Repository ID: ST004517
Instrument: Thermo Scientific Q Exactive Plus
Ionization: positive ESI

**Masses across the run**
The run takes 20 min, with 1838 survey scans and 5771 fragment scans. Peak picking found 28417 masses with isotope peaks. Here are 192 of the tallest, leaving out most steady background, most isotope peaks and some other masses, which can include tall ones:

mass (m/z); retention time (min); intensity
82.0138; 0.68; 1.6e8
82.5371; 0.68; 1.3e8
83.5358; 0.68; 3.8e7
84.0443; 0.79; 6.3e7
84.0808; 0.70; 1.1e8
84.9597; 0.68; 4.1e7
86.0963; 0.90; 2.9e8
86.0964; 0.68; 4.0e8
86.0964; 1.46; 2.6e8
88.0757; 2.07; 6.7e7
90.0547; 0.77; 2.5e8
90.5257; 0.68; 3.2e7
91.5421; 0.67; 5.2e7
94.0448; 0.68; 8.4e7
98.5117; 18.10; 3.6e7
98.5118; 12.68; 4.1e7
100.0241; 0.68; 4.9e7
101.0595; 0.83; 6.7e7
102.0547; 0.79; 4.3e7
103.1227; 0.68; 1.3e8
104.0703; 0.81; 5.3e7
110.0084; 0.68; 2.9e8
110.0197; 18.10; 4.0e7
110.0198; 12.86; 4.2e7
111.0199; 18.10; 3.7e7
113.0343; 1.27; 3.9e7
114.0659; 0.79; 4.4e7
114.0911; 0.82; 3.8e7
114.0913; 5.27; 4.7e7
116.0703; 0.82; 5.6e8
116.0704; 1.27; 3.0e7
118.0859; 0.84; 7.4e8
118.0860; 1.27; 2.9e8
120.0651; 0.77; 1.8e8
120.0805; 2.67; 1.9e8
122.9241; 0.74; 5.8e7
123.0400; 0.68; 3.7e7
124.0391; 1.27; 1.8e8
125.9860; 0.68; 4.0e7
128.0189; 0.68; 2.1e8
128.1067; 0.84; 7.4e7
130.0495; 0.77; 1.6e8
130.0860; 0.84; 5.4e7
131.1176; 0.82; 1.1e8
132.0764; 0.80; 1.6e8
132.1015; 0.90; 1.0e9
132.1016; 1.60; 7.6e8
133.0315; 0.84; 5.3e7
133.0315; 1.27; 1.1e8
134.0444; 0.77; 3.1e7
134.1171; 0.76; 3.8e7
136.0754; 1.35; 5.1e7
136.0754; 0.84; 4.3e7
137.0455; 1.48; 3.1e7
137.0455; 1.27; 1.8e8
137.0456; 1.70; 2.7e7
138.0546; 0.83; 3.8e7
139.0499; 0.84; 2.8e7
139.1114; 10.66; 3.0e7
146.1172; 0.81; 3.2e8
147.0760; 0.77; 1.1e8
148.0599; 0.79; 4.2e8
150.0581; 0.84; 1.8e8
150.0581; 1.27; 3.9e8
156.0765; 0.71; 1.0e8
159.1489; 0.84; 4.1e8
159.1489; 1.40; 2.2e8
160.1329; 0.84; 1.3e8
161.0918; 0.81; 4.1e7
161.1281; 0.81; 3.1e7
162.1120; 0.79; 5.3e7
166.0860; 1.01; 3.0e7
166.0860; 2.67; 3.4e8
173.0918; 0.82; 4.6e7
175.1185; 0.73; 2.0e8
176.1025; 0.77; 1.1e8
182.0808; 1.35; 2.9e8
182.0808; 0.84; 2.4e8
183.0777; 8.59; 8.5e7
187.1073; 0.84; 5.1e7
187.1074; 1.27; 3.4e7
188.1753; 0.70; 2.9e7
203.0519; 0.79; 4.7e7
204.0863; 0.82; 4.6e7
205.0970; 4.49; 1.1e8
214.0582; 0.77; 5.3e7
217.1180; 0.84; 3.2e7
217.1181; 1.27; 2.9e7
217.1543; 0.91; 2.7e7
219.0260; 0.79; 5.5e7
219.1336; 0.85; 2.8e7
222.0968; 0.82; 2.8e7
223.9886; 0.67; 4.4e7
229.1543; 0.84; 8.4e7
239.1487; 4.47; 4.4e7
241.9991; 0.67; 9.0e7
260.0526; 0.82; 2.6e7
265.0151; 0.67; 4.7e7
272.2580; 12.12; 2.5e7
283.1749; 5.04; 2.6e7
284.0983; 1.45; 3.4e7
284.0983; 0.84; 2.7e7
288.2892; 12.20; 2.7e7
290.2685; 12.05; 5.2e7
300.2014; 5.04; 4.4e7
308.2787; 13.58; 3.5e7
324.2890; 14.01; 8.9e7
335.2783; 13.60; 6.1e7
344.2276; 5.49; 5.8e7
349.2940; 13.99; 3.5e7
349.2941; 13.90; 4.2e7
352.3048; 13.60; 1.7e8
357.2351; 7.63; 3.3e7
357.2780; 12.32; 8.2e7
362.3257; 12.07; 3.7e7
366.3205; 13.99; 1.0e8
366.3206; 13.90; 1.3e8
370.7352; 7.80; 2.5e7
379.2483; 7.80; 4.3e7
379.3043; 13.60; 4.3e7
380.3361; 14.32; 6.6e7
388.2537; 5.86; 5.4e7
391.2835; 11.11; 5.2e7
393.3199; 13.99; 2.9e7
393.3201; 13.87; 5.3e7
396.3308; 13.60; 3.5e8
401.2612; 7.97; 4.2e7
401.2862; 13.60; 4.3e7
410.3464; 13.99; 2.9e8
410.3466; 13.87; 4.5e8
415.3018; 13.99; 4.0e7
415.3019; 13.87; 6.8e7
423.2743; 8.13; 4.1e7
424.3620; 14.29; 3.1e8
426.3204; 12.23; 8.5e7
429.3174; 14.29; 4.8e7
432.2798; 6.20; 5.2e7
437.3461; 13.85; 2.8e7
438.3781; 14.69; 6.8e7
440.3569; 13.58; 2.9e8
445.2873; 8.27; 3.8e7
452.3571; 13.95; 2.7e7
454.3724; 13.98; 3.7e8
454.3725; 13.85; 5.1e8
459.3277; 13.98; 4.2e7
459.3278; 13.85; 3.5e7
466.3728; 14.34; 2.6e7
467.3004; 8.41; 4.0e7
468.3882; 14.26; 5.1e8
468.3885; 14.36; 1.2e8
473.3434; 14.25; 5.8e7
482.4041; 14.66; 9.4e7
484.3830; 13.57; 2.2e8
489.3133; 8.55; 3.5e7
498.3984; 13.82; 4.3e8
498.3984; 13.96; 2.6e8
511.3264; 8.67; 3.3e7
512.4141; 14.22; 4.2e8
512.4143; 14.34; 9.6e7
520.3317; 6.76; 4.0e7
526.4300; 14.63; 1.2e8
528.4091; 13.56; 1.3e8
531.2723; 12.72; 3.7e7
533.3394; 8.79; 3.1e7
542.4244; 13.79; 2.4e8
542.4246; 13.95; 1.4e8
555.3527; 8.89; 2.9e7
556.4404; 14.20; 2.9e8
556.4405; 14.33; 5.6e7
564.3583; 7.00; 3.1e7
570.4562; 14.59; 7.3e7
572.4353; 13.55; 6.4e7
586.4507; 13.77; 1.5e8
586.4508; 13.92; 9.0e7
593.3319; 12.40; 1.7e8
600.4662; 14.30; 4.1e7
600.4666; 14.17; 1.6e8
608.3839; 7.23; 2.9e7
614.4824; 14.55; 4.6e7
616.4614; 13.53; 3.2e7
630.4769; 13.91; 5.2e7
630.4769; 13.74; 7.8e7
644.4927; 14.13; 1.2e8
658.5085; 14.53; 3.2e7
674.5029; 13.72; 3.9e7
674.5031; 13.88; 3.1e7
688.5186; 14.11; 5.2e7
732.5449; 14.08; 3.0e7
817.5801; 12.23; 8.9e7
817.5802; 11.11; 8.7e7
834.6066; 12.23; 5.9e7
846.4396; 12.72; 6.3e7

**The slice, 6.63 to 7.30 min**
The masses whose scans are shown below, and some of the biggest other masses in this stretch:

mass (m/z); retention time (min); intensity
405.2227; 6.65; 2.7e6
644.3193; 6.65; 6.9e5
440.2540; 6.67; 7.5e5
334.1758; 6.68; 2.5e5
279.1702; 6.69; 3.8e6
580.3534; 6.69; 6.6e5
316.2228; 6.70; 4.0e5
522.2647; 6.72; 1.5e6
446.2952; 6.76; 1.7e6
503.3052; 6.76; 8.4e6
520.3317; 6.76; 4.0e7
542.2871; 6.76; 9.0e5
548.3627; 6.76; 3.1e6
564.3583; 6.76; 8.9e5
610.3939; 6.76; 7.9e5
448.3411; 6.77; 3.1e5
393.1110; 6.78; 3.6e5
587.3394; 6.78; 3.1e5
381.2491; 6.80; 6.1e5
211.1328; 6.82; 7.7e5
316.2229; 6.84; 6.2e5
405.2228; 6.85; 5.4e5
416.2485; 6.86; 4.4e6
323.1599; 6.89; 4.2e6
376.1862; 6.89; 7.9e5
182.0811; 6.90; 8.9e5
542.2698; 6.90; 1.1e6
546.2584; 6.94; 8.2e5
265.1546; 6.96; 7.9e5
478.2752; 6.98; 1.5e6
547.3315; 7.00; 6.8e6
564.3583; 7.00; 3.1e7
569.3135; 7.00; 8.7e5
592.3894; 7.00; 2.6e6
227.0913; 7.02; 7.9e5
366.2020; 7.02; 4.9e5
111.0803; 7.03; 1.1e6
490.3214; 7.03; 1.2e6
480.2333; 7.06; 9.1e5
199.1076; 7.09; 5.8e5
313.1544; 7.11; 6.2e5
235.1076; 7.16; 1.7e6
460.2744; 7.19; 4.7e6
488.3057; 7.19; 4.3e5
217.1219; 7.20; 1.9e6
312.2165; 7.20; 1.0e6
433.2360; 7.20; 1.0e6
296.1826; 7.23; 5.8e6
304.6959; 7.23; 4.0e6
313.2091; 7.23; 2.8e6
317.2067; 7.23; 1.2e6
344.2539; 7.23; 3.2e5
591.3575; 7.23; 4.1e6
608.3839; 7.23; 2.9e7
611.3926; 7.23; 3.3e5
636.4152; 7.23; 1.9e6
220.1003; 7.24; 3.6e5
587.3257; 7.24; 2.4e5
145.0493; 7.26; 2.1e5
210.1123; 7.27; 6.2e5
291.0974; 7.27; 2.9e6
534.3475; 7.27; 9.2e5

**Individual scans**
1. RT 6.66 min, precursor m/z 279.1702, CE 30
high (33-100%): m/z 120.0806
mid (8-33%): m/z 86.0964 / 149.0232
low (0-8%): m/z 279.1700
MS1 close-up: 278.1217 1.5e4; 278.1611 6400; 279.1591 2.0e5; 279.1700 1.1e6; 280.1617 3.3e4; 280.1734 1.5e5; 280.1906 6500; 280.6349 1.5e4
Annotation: Level 2: H-Phe-Leu-OH | C15H22N2O3 | [M+H]+ | CC(C)CC(NC(=O)C(N)Cc1ccccc1)C(=O)O Alternative with the same formula: Phenylalanylisoleucine (CCC(C)C(NC(=O)C(N)Cc1ccccc1)C(=O)O).
Fragment ions:
  86.0964: C5H12N+ loss of C10H11NO3
  120.0806: C8H10N+ loss of C7H13NO3
  279.1700: precursor

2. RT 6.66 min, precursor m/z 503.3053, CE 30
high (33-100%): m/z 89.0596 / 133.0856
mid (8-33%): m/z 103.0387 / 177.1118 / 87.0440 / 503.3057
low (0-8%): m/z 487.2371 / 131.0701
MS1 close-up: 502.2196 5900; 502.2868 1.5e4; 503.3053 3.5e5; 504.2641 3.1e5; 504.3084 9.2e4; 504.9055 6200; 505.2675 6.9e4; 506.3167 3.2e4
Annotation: Neutral formula C22H46O12 ([M+H]+); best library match undecaethylene glycol, SMILES C(COCCOCCOCCOCCOCCO)OCCOCCOCCOCCOCCO.
Fragment ions:
  87.0440: C4H7O2+
  89.0596: C4H9O2+ (piece *CCOCCO)
  131.0701: C6H11O3+
  133.0856: C6H13O3+ (piece *CCOCCOCCO)
  177.1118: C8H17O4+ (piece *CCOCCOCCOCCO)
  503.3057: precursor

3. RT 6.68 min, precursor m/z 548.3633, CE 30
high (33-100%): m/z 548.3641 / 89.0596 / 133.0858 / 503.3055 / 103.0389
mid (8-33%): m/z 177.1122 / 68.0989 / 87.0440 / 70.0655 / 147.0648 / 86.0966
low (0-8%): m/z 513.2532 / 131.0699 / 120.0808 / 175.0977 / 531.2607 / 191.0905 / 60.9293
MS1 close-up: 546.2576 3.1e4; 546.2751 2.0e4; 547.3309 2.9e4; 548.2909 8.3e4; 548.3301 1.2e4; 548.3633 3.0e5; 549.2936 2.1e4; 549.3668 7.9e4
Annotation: Likely formula C24H50O12 ([M+NH4]+, ion C24H54NO12+). Class: Organooxygen compounds.
Fragment ions:
  87.0440: C4H7O2+
  89.0596: C4H9O2+
  103.0389: C4H7O3+
  131.0699: C6H11O3+
  133.0858: C6H13O3+
  147.0648: C6H11O4+
  177.1122: C8H17O4+
  191.0905: C8H15O5+
  503.3055: C22H47O12+ loss of C2H7N
  548.3641: precursor

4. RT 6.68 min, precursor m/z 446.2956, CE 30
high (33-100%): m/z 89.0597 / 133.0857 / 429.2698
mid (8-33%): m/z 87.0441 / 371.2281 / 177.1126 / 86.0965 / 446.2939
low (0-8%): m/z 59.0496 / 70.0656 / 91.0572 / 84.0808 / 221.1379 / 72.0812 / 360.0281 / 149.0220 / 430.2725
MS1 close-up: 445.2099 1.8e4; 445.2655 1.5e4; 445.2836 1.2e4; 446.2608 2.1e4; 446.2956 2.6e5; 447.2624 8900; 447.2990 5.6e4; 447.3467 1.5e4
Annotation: Likely formula C19H40O10 ([M+NH4]+, ion C19H44NO10+).
Candidates for C19H40O10 [M+NH4]+, with the chance of each:
  CC(O)COCCOCCOCCOCCOCCOCCOCCOCCO 27%
  CC(CO)OCCOCCOCCOCCOCCOCCOCCOCCO (in silico) 9%
  nonaethylene glycol monomethyl ether, COCCOCCOCCOCCOCCOCCOCCOCCOCCO 7%
  OCCCOCCOCCOCCOCCOCCOCCOCCOCCO (in silico) 4%
  not listed 53%
Fragment ions:
  59.0496: C3H7O+
  87.0441: C4H7O2+
  89.0597: C4H9O2+
  133.0857: C6H13O3+
  177.1126: C8H17O4+
  371.2281: C16H35O9+ loss of C3H9NO
  429.2698: C19H41O10+ loss of NH3
  446.2939: precursor

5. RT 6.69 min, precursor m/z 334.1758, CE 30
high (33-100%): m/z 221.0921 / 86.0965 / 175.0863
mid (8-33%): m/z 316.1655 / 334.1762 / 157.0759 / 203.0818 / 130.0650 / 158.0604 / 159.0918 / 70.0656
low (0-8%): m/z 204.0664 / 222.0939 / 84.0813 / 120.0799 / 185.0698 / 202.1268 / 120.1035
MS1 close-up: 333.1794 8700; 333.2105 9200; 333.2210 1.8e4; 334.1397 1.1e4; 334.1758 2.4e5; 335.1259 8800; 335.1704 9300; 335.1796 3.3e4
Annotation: Likely formula C17H23N3O4 ([M+H]+, ion C17H24N3O4+).
Candidates for C17H23N3O4 [M+H]+, with the chance of each:
  CC(C)CC(N)C(=O)NC(CC1C(=O)Nc2ccccc21)C(=O)O (in silico) 11%
  not listed 89%
Fragment ions:
  70.0656: C4H8N+
  84.0813: C5H10N+
  86.0965: C5H12N+
  120.0799: C8H10N+
  130.0650: C9H8N+
  157.0759: C10H9N2+ loss of C7H15NO4
  158.0604: C10H8NO+ loss of C7H16N2O3
  159.0918: C10H11N2+ loss of C7H13NO4
  175.0863: C10H11N2O+ loss of C7H13NO3
  185.0698: C11H9N2O+ loss of C6H15NO3
  203.0818: C11H11N2O2+ loss of C6H13NO2
  221.0921: C11H13N2O3+ loss of C6H11NO
  316.1655: C17H22N3O3+ loss of H2O
  334.1762: precursor

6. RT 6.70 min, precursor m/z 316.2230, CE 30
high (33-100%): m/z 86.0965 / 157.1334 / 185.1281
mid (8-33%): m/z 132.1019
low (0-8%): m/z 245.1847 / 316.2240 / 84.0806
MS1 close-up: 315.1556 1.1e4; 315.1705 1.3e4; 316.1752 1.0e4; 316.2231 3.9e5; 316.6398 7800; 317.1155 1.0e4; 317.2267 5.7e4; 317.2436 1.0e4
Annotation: Likely formula C15H29N3O4 ([M+H]+, ion C15H30N3O4+).
Candidates for C15H29N3O4 [M+H]+, with the chance of each:
  Ala-Ile-Ile, CCC(C)C(NC(=O)C(NC(=O)C(C)N)C(C)CC)C(=O)O 8%
  Ala-Ile-Leu, CCC(C)C(NC(=O)C(C)N)C(=O)NC(CC(C)C)C(=O)O 6%
  Ala-Leu-Ile, CCC(C)C(NC(=O)C(CC(C)C)NC(=O)C(C)N)C(=O)O 5%
  Ala-Leu-Leu, CC(C)CC(NC(=O)C(CC(C)C)NC(=O)C(C)N)C(=O)O 3%
  not listed 78%
Fragment ions:
  86.0965: C5H12N+
  132.1019: C6H14NO2+ loss of C9H16N2O2
  157.1334: C8H17N2O+ loss of C7H13NO3
  185.1281: C9H17N2O2+ loss of C6H13NO2
  245.1847: C12H25N2O3+ loss of C3H5NO
  316.2240: precursor

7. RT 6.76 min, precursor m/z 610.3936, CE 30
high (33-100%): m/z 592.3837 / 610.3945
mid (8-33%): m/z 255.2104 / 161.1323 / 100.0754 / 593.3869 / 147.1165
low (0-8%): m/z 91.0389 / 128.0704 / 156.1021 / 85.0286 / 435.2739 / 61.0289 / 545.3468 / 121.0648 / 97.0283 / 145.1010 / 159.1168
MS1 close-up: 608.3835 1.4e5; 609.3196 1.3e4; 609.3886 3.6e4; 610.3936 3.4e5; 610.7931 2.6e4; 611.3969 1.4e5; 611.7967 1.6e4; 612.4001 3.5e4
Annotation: Likely formula C33H55NO9 ([M+H]+, ion C33H56NO9+). Class: Steroids and steroid derivatives.
Candidates for C33H55NO9 [M+H]+, with the chance of each:
  CC1C2C(CC3C4CCC5CC(OC6OC(CO)C(O)C(O)C6O)CCC5(C)C4CCC32C)OC12NCC(CO)CC2O (in silico) 14%
  not listed 86%
Fragment ions:
  61.0289: C2H5O2+
  85.0286: C4H5O2+
  91.0389: C3H7O3+
  100.0754: C5H10NO+
  128.0704: C6H10NO2+
  147.1165: C11H15+
  156.1021: C8H14NO2+
  161.1323: C12H17+
  255.2104: C19H27+
  435.2739: C25H39O6+ loss of C8H17NO3
  545.3468: C32H49O7+
  592.3837: C33H54NO8+ loss of H2O
  610.3945: precursor

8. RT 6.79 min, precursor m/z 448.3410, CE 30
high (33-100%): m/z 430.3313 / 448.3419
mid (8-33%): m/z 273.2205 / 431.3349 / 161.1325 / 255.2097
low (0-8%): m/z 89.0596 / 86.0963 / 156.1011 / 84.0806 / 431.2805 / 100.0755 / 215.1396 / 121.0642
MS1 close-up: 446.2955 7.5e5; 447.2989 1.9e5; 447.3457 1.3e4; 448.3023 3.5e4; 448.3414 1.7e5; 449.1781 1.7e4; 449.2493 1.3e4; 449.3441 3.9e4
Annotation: The ion is C27H46NO4+.
Fragment ions:
  84.0806: C5H10N+
  86.0963: C5H12N+
  100.0755: C5H10NO+
  121.0642: C8H9O+
  156.1011: C8H14NO2+
  161.1325: C12H17+
  255.2097: C19H27+ loss of C8H19NO4
  273.2205: C19H29O+ loss of C8H17NO3
  430.3313: C27H44NO3+ loss of H2O
  448.3419: precursor

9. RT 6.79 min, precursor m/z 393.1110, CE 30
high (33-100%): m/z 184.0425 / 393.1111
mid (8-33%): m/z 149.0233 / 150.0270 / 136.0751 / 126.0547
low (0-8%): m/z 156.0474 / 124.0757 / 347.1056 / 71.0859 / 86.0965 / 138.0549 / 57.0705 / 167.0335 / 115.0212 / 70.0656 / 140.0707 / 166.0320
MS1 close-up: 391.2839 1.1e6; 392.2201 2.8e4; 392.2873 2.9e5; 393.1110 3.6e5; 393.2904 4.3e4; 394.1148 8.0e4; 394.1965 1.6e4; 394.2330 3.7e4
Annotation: Likely formula C18H20N2O6S ([M+H]+, ion C18H21N2O6S+).
Fragment ions:
  57.0705: C4H9+
  71.0859: C5H11+
  86.0965: C5H12N+
  124.0757: C7H10NO+
  126.0547: C6H8NO2+
  136.0751: C8H10NO+
  138.0549: C7H8NO2+
  149.0233: C8H5O3+
  156.0474: C7H10NOS+
  167.0335: C8H7O4+
  184.0425: C8H10NO2S+
  347.1056: C17H19N2O4S+ loss of CH2O2
  393.1111: precursor

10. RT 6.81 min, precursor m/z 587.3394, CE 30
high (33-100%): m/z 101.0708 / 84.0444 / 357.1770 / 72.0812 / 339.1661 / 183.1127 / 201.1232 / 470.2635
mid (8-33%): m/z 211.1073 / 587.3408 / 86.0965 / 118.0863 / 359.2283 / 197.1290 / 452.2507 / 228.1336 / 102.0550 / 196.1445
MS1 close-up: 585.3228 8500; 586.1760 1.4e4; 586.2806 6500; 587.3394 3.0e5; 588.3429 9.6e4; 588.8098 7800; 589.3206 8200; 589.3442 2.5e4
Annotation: Likely formula C26H46N6O9 ([M+H]+, ion C26H47N6O9+). Class: Carboxylic acids and derivatives.
Fragment ions:
  72.0812: C4H10N+
  84.0444: C4H6NO+
  86.0965: C5H12N+
  101.0708: C4H9N2O+
  102.0550: C4H8NO2+
  118.0863: C5H12NO2+
  183.1127: C9H15N2O2+
  196.1445: C10H18N3O+
  197.1290: C10H17N2O2+
  201.1232: C9H17N2O3+
  211.1073: C10H15N2O3+
  228.1336: C10H18N3O3+
  339.1661: C15H23N4O5+
  357.1770: C15H25N4O6+
  359.2283: C16H31N4O5+
  452.2507: C21H34N5O6+ loss of C5H13NO3
  587.3408: precursor

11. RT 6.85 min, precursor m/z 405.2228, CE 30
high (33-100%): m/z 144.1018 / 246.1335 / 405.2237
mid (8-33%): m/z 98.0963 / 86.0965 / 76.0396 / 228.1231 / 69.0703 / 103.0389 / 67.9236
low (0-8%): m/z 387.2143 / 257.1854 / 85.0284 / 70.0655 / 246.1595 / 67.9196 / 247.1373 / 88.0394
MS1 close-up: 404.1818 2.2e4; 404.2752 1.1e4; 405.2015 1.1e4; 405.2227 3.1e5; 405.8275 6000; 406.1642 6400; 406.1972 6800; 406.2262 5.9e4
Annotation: Likely formula C18H32N2O8 ([M+H]+, ion C18H33N2O8+).
Fragment ions:
  69.0703: C5H9+
  76.0396: C2H6NO2+
  85.0284: C4H5O2+
  86.0965: C5H12N+
  98.0963: C6H12N+
  103.0389: C4H7O3+
  144.1018: C7H14NO2+
  228.1231: C11H18NO4+ loss of C7H15NO4
  246.1335: C11H20NO5+ loss of C7H13NO3
  257.1854: C13H25N2O3+ loss of C5H8O5
  405.2237: precursor

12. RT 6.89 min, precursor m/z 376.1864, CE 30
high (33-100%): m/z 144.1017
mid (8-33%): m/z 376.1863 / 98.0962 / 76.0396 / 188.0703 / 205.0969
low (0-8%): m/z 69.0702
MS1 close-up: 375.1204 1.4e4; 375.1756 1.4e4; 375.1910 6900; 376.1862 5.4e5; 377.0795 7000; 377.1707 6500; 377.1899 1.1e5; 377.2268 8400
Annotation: Likely formula C19H25N3O5 ([M+H]+, ion C19H26N3O5+).
Candidates for C19H25N3O5 [M+H]+, with the chance of each:
  CCC(C)C(NCC(=O)O)C(=O)NC(Cc1c[nH]c2ccccc12)C(=O)O (in silico) 12%
  not listed 88%
Fragment ions:
  69.0702: C5H9+
  76.0396: C2H6NO2+
  98.0962: C6H12N+
  144.1017: C7H14NO2+
  188.0703: C11H10NO2+ loss of C8H16N2O3
  205.0969: C11H13N2O2+ loss of C8H13NO3
  376.1863: precursor

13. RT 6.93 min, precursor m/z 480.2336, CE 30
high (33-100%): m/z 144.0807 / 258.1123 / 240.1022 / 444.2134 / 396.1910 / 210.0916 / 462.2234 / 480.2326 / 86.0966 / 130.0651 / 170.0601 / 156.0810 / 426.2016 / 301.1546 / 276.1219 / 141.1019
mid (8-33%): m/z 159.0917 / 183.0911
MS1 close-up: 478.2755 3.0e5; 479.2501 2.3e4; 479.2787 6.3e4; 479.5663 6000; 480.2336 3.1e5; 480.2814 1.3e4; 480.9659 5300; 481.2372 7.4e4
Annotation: Likely formula C23H33N3O8 ([M+H]+, ion C23H34N3O8+).
Fragment ions:
  86.0966: C5H12N+
  130.0651: C9H8N+
  141.1019: C7H13N2O+
  144.0807: C10H10N+
  156.0810: C11H10N+
  159.0917: C10H11N2+
  170.0601: C11H8NO+
  183.0911: C12H11N2+
  210.0916: C14H12NO+
  240.1022: C15H14NO2+
  258.1123: C15H16NO3+
  276.1219: C15H18NO4+
  301.1546: C17H21N2O3+ loss of C6H13NO5
  396.1910: C22H26N3O4+
  426.2016: C23H28N3O5+ loss of 3 H2O
  444.2134: C23H30N3O6+ loss of 2 H2O
  462.2234: C23H32N3O7+ loss of H2O
  480.2326: precursor

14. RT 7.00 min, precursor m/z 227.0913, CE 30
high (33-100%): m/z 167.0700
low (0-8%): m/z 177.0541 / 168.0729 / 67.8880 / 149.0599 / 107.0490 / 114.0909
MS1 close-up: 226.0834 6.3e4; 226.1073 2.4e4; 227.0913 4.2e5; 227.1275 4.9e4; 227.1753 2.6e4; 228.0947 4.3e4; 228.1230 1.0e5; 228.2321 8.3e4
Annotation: Likely formula C11H14O5 ([M+H]+, ion C11H15O5+).
Fragment ions:
  149.0599: C9H9O2+ loss of C2H6O3
  167.0700: C9H11O3+ loss of C2H4O2
  177.0541: C10H9O3+

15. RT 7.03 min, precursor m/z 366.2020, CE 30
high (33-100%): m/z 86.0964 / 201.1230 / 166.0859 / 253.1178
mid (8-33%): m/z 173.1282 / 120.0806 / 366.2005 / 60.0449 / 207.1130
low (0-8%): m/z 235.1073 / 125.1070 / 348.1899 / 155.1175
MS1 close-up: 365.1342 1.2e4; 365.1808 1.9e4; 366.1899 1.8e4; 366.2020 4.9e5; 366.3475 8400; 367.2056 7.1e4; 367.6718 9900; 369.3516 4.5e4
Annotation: Likely formula C18H27N3O5 ([M+H]+, ion C18H28N3O5+). Class: Polypeptides.
Candidates for C18H27N3O5 [M+H]+, with the chance of each:
  Ile-Ser-Phe, CCC(C)C(N)C(=O)NC(CO)C(=O)NC(Cc1ccccc1)C(=O)O 50%
  Leu-Ser-Phe, CC(C)CC(N)C(=O)NC(CO)C(=O)NC(Cc1ccccc1)C(=O)O 12%
  not listed 38%
Fragment ions:
  60.0449: C2H6NO+
  86.0964: C5H12N+
  120.0806: C8H10N+
  166.0859: C9H12NO2+
  173.1282: C8H17N2O2+ loss of C10H11NO3
  201.1230: C9H17N2O3+ loss of C9H11NO2
  207.1130: C11H15N2O2+ loss of C7H13NO3
  235.1073: C12H15N2O3+ loss of C6H13NO2
  253.1178: C12H17N2O4+ loss of C6H11NO
  366.2005: precursor

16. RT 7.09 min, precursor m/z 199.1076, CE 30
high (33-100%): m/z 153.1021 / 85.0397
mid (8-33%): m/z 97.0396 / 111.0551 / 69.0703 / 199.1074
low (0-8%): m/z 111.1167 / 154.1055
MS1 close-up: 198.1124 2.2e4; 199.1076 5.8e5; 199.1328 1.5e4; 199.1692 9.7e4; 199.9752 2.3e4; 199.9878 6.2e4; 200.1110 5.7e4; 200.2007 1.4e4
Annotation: Likely formula C9H14N2O3 ([M+H]+, ion C9H15N2O3+).
Candidates for C9H14N2O3 [M+H]+, with the chance of each:
  2-[(2-isocyanoacetyl)amino]-4-methylpentanoic acid, [C-]#[N+]CC(=O)NC(CC(C)C)C(=O)O 25%
  4-methyl-2-(2-oxo-1H-imidazol-3-yl)pentanoic acid, CC(C)CC(C(=O)O)n1cc[nH]c1=O 7%
  not listed 68%
Fragment ions:
  69.0703: C5H9+ loss of C4H6N2O3
  85.0397: C3H5N2O+ loss of C6H10O2
  97.0396: C4H5N2O+ loss of C5H10O2
  111.0551: C5H7N2O+ loss of C4H8O2
  111.1167: C8H15+ loss of CN2O3
  153.1021: C8H13N2O+ loss of CH2O2
  199.1074: precursor

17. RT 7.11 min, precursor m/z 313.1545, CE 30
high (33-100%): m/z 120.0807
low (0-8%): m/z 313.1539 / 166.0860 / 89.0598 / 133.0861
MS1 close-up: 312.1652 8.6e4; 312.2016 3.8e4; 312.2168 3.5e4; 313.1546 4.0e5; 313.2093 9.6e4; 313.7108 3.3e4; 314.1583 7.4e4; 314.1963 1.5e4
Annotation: [M+H]+ of C18H20N2O3: Phe-Phe, NC(Cc1ccccc1)C(=O)NC(Cc1ccccc1)C(=O)O, or an isomer much like it. Class: Carboxylic acids and derivatives.
Fragment ions:
  120.0807: C8H10N+ loss of C10H11NO3
  166.0860: C9H12NO2+ loss of C9H9NO
  313.1539: precursor

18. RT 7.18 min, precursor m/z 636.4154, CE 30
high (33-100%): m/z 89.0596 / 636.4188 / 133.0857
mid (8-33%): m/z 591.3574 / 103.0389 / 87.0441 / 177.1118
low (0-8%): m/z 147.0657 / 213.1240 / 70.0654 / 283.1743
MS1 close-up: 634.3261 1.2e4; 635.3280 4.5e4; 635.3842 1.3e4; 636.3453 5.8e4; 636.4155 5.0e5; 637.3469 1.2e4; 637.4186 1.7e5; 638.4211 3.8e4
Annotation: Likely formula C28H58O14 ([M+NH4]+, ion C28H62NO14+).
Candidates for C28H58O14 [M+NH4]+, with the chance of each:
  CCOCCOCCOCCOCCOCCOCCOCCOCCOCCOCCOCCOCCOCCO 19%
  OCCOCCOCCOCCOCCOCCOCCCCOCCOCCOCCOCCOCCOCCO (in silico) 13%
  not listed 68%
Fragment ions:
  87.0441: C4H7O2+
  89.0596: C4H9O2+
  103.0389: C4H7O3+
  133.0857: C6H13O3+
  147.0657: C6H11O4+
  177.1118: C8H17O4+
  591.3574: C26H55O14+ loss of C2H7N
  636.4188: precursor

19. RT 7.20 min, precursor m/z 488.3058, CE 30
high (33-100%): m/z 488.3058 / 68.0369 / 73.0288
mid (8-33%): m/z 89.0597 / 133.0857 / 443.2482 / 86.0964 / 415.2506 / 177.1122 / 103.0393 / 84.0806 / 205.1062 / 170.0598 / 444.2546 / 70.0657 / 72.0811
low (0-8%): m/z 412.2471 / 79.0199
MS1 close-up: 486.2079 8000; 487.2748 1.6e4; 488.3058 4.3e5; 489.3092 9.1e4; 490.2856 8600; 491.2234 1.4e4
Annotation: The ion is C21H46NO11+. This scan alone may not settle the call.
Fragment ions:
  73.0288: C3H5O2+
  89.0597: C4H9O2+
  103.0393: C4H7O3+
  133.0857: C6H13O3+
  170.0598: C11H8NO+
  177.1122: C8H17O4+
  205.1062: C9H17O5+
  443.2482: C19H39O11+ loss of C2H7N
  488.3058: precursor

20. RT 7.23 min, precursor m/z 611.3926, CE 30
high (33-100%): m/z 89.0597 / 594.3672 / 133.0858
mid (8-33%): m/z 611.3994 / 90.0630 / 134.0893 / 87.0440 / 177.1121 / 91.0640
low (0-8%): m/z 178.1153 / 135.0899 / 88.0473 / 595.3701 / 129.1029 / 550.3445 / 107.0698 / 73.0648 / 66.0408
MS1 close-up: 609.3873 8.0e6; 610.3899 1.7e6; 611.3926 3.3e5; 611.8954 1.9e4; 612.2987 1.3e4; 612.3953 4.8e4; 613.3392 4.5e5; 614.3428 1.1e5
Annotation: Precursor loses NH3 to 594.3672. Low-mass fragments fit 133.0858 C6H13O3+, 89.0597 C4H9O2+, 87.0440 C4H7O2+. Often a marker: 133.0858 (polyethylene glycol unit), 89.0597 (polyethylene glycol unit); isomers are possible.

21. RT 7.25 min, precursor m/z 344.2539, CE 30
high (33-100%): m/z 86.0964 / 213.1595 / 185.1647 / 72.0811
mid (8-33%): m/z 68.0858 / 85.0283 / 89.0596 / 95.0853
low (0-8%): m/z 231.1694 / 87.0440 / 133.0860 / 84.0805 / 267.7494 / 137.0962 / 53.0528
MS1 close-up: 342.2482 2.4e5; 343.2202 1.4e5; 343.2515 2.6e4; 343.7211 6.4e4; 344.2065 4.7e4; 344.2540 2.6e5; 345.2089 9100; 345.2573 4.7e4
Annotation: Likely formula C17H33N3O4 ([M+H]+, ion C17H34N3O4+). Class: Polypeptides.
Candidates for C17H33N3O4 [M+H]+, with the chance of each:
  Val-Ile-Ile, CCC(C)C(NC(=O)C(NC(=O)C(N)C(C)C)C(C)CC)C(=O)O 6%
  Val-Ile-Leu, CCC(C)C(NC(=O)C(N)C(C)C)C(=O)NC(CC(C)C)C(=O)O 4%
  Val-Leu-Ile, CCC(C)C(NC(=O)C(CC(C)C)NC(=O)C(N)C(C)C)C(=O)O 3%
  not listed 87%
Fragment ions:
  72.0811: C4H10N+
  84.0805: C5H10N+
  85.0283: C4H5O2+
  86.0964: C5H12N+
  87.0440: C4H7O2+
  95.0853: C7H11+
  185.1647: C10H21N2O+ loss of C7H13NO3
  213.1595: C11H21N2O2+ loss of C6H13NO2
  231.1694: C11H23N2O3+ loss of C6H11NO

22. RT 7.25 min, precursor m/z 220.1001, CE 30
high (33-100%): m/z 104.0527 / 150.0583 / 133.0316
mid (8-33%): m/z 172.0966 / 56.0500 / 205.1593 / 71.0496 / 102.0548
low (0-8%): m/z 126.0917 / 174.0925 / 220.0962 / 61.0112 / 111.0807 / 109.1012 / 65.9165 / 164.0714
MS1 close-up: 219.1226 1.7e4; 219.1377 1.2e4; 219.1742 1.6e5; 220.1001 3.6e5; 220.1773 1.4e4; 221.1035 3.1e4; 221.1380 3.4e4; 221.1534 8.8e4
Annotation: [M+H]+ of Met-C4:0 (C9H17NO3S); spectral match. CCCC(=O)NC(CCSC)C(=O)O.
Fragment ions:
  56.0500: C3H6N+ loss of C6H12O3S
  61.0112: C2H5S+ loss of C7H13NO3
  71.0496: C4H7O+ (piece *C(=O)CCC)
  102.0548: C4H8NO2+ loss of C5H10OS
  104.0527: C4H10NS+ loss of C5H8O3
  126.0917: C7H12NO+ loss of C2H6O2S
  133.0316: C5H9O2S+ (piece *C(CCSC)C(=O)O)
  150.0583: C5H12NO2S+ (piece *NC(CCSC)C(=O)O)
  172.0966: C8H14NO3+ loss of CH4S

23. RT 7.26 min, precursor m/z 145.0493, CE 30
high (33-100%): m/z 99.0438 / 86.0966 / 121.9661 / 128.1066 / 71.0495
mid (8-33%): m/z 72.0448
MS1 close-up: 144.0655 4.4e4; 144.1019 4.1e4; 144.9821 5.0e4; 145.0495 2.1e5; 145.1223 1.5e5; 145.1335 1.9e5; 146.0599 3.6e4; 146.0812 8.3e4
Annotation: Precursor loses CH2O2 to 99.0438, C2H2O3 to 71.0495. Low-mass fragments fit 99.0438 C5H7O2+, 72.0448 C3H6NO+, 71.0495 C4H7O+. The spectrum may be mixed.

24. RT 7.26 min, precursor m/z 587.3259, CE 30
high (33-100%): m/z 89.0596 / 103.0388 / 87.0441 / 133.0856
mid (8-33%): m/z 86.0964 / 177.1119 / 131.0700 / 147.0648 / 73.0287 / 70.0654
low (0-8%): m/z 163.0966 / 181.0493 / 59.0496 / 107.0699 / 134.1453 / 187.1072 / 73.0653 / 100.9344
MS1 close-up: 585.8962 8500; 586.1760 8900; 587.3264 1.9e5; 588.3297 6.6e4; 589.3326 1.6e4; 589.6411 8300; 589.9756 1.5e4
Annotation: Low-mass fragments fit 163.0966 C7H15O4+, 133.0856 C6H13O3+, 131.0700 C6H11O3+, 107.0699 C4H11O3+, 103.0388 C4H7O3+, 89.0596 C4H9O2+, 87.0441 C4H7O2+, 86.0964 C5H12N+, 73.0653 C4H9O+, 73.0287 C3H5O2+, 70.0654 C4H8N+, 59.0496 C3H7O+. Often a marker: 133.0856 (polyethylene glycol unit), 89.0596 (polyethylene glycol unit), 86.0964 (leucine or isoleucine immonium); isomers are possible.

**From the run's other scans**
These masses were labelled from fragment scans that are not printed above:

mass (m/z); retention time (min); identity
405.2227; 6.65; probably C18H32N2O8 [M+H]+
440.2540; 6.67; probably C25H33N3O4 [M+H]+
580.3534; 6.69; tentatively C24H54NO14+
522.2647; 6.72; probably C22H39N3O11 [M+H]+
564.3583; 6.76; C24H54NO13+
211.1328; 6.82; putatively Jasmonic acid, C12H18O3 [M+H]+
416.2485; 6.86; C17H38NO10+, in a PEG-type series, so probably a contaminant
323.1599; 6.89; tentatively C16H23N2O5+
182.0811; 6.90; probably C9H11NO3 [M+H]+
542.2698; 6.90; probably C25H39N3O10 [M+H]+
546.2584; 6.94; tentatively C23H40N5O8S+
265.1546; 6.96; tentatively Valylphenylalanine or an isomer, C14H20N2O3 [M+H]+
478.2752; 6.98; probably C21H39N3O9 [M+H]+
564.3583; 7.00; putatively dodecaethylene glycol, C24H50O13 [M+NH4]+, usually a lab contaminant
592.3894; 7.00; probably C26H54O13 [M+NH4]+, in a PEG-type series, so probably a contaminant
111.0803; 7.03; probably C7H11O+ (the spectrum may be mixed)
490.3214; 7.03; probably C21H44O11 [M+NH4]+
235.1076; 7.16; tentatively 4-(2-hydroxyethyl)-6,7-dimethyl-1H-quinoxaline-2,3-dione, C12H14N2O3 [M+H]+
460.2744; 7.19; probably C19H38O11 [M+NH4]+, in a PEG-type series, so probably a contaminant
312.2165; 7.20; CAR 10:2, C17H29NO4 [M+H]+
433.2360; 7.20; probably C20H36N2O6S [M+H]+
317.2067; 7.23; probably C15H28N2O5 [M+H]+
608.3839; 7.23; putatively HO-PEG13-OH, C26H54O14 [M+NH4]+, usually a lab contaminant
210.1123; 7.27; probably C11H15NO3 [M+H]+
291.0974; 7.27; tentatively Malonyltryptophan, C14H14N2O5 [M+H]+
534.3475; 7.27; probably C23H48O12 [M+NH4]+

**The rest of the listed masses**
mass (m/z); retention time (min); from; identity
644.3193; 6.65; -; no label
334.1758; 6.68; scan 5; probably C17H23N3O4 [M+H]+
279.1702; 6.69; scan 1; putatively H-Phe-Leu-OH or an isomer, C15H22N2O3 [M+H]+
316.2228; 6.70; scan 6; probably C15H29N3O4 [M+H]+
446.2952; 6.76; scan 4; probably C19H40O10 [M+NH4]+
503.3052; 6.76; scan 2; putatively undecaethylene glycol, C22H46O12 [M+H]+, usually a lab contaminant
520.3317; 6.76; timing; probably [M+NH4]+ of the molecule that gives 503.3052 (putatively undecaethylene glycol), usually a lab contaminant
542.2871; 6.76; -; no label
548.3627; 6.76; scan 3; probably C24H50O12 [M+NH4]+, in a PEG-type series, so probably a contaminant
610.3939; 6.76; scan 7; probably C33H55NO9 [M+H]+
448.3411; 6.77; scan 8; C27H46NO4+
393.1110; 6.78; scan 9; probably C18H20N2O6S [M+H]+
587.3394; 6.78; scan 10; probably C26H46N6O9 [M+H]+
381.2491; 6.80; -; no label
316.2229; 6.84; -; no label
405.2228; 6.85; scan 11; probably C18H32N2O8 [M+H]+
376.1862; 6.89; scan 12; probably C19H25N3O5 [M+H]+
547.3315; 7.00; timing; probably [M+H]+ of the molecule that gives 564.3583 (putatively dodecaethylene glycol), usually a lab contaminant
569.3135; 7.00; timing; probably [M+Na]+ of the molecule that gives 564.3583 (putatively dodecaethylene glycol), usually a lab contaminant
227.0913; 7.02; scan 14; probably C11H14O5 [M+H]+
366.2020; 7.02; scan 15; probably C18H27N3O5 [M+H]+
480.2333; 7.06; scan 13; probably C23H33N3O8 [M+H]+
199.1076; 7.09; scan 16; probably C9H14N2O3 [M+H]+
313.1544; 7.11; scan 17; Phe-Phe or an isomer, C18H20N2O3 [M+H]+
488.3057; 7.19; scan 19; probably C21H46NO11+
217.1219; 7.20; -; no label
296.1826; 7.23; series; probably an ethoxylated polymer, in a series 44.026 Da apart in neutral mass
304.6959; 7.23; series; probably an ethoxylated polymer, in a series 44.026 Da apart in neutral mass
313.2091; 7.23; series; probably an ethoxylated polymer, in a series 44.026 Da apart in neutral mass
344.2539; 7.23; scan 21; probably C17H33N3O4 [M+H]+
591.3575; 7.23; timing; probably [M+H]+ of the molecule that gives 608.3839 (putatively HO-PEG13-OH), usually a lab contaminant
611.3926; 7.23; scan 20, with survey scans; probably an isotope peak of 608.3839
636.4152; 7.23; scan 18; probably C28H58O14 [M+NH4]+
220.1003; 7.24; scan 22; putatively Met-C4:0, C9H17NO3S [M+H]+
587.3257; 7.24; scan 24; no label
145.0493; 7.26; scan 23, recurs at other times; no label (perhaps background, or a peak's tail)

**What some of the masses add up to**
- At 6.76 min, 2 masses probably come from one molecule, putatively undecaethylene glycol (C22H46O12), usually a lab contaminant: 503.3052 [M+H]+ and 520.3317 [M+NH4]+.
- At 7.00 min, 3 masses probably come from one molecule, putatively dodecaethylene glycol (C24H50O13), usually a lab contaminant: 564.3583 [M+NH4]+, 547.3315 [M+H]+ and 569.3135 [M+Na]+.
- At 7.23 min, 2 masses probably come from one molecule, putatively HO-PEG13-OH (C26H54O14), usually a lab contaminant: 608.3839 [M+NH4]+ and 591.3575 [M+H]+.